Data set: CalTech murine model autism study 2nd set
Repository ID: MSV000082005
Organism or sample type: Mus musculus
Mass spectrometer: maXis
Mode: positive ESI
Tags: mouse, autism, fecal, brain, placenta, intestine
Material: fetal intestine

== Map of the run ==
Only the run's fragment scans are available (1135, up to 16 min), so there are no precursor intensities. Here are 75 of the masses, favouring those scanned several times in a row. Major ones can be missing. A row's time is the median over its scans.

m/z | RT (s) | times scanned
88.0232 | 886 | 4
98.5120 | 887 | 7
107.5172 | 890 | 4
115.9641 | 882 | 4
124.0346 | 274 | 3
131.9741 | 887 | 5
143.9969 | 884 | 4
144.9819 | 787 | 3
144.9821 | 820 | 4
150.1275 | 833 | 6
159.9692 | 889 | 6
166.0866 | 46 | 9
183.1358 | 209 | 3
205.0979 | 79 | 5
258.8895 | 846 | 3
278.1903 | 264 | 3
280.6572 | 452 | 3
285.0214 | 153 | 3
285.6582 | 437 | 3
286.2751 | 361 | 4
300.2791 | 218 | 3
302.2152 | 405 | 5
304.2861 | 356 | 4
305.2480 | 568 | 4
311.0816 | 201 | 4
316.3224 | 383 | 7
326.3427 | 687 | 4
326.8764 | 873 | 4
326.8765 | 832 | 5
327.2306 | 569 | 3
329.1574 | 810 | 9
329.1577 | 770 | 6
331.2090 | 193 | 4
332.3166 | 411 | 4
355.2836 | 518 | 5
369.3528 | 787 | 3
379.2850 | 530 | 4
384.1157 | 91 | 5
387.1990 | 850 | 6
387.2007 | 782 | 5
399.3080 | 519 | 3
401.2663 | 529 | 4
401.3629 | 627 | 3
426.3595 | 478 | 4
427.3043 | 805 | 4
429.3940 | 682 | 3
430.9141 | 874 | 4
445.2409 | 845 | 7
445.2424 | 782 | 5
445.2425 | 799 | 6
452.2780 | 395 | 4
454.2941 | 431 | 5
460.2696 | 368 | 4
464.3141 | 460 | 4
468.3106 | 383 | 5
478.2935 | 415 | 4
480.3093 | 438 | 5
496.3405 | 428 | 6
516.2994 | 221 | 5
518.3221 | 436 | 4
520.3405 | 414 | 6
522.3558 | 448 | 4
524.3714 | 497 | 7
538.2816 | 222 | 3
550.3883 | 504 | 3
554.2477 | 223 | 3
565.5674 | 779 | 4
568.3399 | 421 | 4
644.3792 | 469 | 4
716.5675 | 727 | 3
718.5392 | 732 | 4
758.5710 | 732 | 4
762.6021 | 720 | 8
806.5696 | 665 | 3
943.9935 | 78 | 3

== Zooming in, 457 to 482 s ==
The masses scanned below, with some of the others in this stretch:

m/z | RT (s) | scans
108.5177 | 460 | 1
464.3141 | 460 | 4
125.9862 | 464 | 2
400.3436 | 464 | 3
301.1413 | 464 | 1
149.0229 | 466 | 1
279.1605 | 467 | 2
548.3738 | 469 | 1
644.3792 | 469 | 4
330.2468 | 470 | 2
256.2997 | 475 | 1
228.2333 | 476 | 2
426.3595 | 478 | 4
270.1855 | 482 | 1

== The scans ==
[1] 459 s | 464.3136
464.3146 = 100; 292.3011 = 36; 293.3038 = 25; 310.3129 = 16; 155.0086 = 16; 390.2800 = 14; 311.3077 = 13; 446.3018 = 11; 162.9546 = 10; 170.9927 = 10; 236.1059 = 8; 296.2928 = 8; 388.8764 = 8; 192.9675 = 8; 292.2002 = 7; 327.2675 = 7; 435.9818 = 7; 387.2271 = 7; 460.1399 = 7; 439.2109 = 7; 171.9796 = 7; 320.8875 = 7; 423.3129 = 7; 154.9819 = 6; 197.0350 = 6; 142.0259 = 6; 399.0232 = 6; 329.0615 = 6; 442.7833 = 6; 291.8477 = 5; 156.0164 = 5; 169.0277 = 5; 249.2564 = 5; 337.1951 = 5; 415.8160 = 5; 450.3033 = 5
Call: The ion is C23H47NO6P+. A better scan would help confirm this.

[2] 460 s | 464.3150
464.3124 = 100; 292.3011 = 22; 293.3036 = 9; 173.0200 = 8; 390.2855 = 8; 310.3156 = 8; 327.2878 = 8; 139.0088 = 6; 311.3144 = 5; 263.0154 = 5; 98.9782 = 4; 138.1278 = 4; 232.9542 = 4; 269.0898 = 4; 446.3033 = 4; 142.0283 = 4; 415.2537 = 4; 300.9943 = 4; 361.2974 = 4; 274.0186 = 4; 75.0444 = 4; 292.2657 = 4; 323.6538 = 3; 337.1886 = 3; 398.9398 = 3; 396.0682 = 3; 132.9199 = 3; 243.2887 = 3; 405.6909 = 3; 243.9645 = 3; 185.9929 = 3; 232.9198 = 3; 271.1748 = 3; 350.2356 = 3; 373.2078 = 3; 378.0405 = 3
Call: The ion is C23H47NO6P+. A better scan would help confirm this.

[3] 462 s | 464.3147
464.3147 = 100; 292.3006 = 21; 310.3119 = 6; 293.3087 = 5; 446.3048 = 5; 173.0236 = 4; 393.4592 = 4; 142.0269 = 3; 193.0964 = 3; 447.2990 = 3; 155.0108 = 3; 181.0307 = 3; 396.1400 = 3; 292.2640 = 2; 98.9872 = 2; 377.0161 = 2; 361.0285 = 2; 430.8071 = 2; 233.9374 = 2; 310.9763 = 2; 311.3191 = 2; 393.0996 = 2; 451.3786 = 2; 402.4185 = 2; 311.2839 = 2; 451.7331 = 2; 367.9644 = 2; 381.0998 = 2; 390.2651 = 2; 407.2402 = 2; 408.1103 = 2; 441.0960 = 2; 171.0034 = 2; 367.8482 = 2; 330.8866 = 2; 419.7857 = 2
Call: Ion formula probably C23H47NO6P+. Estimated probability 0.73.
Annotated peaks:
m/z 464.3147 C23H47NO6P+ (precursor)
m/z 446.3048 C23H45NO5P+ (loss of H2O)
m/z 310.3119 C20H40NO+ (loss of C3H7O5P)
m/z 292.3006 C20H38N+ (loss of C3H9O6P)
m/z 292.2640 C19H34NO+
m/z 155.0108 C3H8O5P+
m/z 142.0269 C2H9NO4P+

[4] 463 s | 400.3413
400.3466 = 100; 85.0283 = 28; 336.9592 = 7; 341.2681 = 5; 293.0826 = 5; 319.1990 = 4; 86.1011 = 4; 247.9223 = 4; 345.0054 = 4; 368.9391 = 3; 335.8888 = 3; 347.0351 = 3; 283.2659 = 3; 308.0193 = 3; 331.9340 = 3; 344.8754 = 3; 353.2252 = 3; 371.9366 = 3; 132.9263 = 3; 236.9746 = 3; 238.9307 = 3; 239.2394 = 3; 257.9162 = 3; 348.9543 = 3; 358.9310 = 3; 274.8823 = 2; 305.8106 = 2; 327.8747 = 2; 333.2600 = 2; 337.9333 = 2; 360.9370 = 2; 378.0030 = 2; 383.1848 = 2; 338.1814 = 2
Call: Mass differences fit C3H9N to 341.2681.

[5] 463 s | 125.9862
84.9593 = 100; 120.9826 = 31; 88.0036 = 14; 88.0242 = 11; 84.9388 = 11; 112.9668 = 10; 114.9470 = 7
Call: Likely inorganic or metal-containing ion. A better scan would help confirm this. Estimated probability 0.52.

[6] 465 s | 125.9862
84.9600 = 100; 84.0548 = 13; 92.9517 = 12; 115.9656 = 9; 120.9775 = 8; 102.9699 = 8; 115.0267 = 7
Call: Probably not a sample metabolite as such: calcium adduct ion, CaC3H4NO2+. Estimated probability 0.65.

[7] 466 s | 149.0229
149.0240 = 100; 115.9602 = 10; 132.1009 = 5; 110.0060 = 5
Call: Ion formula probably C8H5O3+. A better scan would help confirm this.

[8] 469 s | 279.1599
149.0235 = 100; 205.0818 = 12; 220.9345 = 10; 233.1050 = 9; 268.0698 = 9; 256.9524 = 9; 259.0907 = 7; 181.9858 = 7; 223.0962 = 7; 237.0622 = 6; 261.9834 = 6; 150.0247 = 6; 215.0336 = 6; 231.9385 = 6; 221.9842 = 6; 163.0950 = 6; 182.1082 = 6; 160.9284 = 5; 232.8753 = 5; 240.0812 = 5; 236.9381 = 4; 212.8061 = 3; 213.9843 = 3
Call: Tentatively Dibutyl phthalate, CCCCOC(=O)c1ccccc1C(=O)OCCCC or a related isomer (C16H22O4, [M+H]+). Estimated probability 0.55. Class: Benzene and substituted derivatives.
Annotated peaks:
m/z 223.0962 C12H15O4+ (loss of C4H8)
m/z 149.0235 C8H5O3+ (loss of C8H18O)
Candidates for C16H22O4 [M+H]+, with the chance of each:
Dibutyl phthalate, CCCCOC(=O)c1ccccc1C(=O)OCCCC 0.23
Butyl isobutyl phthalate, CCCCOC(=O)c1ccccc1C(=O)OCC(C)C 0.10
none of these 0.67

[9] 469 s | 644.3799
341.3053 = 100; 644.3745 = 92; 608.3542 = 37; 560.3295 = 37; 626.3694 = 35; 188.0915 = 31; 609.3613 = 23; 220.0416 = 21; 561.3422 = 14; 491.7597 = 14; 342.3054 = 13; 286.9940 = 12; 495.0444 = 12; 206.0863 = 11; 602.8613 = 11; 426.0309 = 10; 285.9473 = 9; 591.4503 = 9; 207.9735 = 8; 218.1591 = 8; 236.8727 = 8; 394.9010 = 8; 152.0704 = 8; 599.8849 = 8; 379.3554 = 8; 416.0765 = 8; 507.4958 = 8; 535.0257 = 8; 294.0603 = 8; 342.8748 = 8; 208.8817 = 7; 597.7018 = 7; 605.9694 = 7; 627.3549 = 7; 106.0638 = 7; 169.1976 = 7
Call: C29H59NO12P+; most likely C29H58NO12P as [M+H]+. No structure assigned. A better scan would help confirm this. Estimated probability 0.83.
Annotated peaks:
m/z 644.3745 C29H59NO12P+ (precursor)
m/z 627.3549 C29H56O12P+ (loss of NH3)
m/z 626.3694 C29H57NO11P+ (loss of H2O)
m/z 608.3542 C29H55NO10P+ (loss of 2 H2O)
m/z 561.3422 C25H54O11P+ (loss of C4H5NO)
m/z 379.3554 C25H47O2+
m/z 341.3053 C21H41O3+
m/z 286.9940 C10H8O8P+
m/z 207.9735 C4H2NO9+
m/z 188.0915 C8H14NO4+
m/z 152.0704 C8H10NO2+
Candidates for C29H58NO12P [M+H]+, with the chance of each:
CCCCCCCCCCCCCCCCCC(=O)OCC(O)COP(=O)(O)OCCNCC1(O)OCC(O)C(O)C1O 0.26
CCCCCCCCCCCCCCCCCC(=O)OC(CO)COP(=O)(O)OCCNCC1(O)OCC(O)C(O)C1O 0.13
none of these 0.61

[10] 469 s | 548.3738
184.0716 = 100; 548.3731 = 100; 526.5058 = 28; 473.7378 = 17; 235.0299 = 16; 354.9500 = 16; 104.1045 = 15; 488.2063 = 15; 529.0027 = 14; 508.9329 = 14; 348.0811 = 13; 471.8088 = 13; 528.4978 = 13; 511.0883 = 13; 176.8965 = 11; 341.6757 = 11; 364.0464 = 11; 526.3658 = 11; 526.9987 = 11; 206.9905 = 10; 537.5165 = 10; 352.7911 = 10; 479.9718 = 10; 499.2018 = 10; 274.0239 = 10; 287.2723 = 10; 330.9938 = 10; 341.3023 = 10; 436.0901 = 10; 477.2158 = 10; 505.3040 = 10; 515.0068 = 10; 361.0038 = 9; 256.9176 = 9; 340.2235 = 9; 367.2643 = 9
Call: Ion formula probably C28H55NO7P+.

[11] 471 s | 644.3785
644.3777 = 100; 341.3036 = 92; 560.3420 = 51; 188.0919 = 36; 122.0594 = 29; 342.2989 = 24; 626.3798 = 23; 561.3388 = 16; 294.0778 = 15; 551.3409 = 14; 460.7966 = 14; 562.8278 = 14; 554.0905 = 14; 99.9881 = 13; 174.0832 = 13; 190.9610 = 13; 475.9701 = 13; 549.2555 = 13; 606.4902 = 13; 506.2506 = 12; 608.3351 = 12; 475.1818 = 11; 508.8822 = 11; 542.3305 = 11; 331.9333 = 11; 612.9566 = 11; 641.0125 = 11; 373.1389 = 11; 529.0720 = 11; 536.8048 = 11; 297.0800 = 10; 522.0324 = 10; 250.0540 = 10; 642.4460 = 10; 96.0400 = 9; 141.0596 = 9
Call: Ion formula probably C29H59NO12P+. A better scan would help confirm this.

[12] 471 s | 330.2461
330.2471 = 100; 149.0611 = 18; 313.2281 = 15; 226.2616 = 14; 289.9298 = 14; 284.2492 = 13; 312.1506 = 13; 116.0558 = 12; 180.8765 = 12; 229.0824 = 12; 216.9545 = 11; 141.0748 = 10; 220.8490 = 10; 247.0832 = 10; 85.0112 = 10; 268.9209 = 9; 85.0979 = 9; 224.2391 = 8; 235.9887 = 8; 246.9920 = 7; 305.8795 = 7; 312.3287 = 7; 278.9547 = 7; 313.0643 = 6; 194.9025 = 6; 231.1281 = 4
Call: Ion formula probably C18H36NO2S+. A better scan would help confirm this. Some main peaks are unassigned, so the spectrum may be mixed.

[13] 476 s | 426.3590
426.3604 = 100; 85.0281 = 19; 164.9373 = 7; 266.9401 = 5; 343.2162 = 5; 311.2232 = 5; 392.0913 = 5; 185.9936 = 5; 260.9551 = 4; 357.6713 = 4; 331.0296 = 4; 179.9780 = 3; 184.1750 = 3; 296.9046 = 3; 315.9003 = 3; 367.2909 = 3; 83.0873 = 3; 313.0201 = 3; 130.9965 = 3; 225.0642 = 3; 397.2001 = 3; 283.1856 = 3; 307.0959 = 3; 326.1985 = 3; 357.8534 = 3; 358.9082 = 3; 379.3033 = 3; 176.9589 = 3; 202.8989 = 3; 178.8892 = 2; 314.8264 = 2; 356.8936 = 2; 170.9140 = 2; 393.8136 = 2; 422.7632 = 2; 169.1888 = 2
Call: Ion formula probably C25H48NO4+.

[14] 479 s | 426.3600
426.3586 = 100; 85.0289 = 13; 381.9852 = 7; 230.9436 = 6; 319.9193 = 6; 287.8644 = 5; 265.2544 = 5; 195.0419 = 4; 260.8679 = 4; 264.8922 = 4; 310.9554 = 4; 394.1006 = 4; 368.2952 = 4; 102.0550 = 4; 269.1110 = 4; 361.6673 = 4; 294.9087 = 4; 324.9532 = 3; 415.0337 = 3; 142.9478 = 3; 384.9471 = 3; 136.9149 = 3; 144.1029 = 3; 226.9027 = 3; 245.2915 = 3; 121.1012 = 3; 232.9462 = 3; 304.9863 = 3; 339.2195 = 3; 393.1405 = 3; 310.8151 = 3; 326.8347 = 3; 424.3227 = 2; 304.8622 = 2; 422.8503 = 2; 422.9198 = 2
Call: Ion formula probably C25H48NO4+. A better scan would help confirm this.

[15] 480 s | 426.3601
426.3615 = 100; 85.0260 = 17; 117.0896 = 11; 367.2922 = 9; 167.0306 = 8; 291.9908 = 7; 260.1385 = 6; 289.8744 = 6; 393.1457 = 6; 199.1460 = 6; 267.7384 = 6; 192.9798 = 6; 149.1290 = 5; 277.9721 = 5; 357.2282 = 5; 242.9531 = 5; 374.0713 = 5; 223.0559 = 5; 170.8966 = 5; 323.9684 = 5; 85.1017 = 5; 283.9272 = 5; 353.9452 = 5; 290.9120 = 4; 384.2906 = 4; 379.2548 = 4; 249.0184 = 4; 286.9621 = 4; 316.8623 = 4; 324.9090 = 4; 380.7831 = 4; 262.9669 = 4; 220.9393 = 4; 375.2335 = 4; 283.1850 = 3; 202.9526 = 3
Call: Ion formula probably C25H48NO4+. A better scan would help confirm this.

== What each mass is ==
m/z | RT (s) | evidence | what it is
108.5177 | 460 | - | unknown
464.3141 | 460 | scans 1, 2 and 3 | probably C23H47NO6P+
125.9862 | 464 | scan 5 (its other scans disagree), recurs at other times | probably an inorganic or metal-containing ion (perhaps background, or a peak's tail)
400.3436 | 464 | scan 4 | unknown
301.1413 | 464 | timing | probably [M+Na]+ of the molecule that gives 279.1605 (tentatively Dibutyl phthalate or an isomer), usually a lab contaminant
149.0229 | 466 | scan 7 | tentatively C8H5O3+
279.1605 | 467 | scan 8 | tentatively Dibutyl phthalate or an isomer, C16H22O4 [M+H]+, usually a lab contaminant
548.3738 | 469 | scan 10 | tentatively C28H55NO7P+
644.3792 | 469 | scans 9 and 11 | probably C29H58NO12P [M+H]+
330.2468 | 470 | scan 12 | tentatively C18H36NO2S+ (the spectrum may be mixed)
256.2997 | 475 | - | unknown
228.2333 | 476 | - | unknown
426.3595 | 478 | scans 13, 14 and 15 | tentatively C25H48NO4+
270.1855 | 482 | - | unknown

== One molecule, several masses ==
- At 467 s, 2 masses probably come from one molecule, tentatively Dibutyl phthalate or an isomer (C16H22O4), usually a lab contaminant: 279.1605 [M+H]+ and 301.1413 [M+Na]+.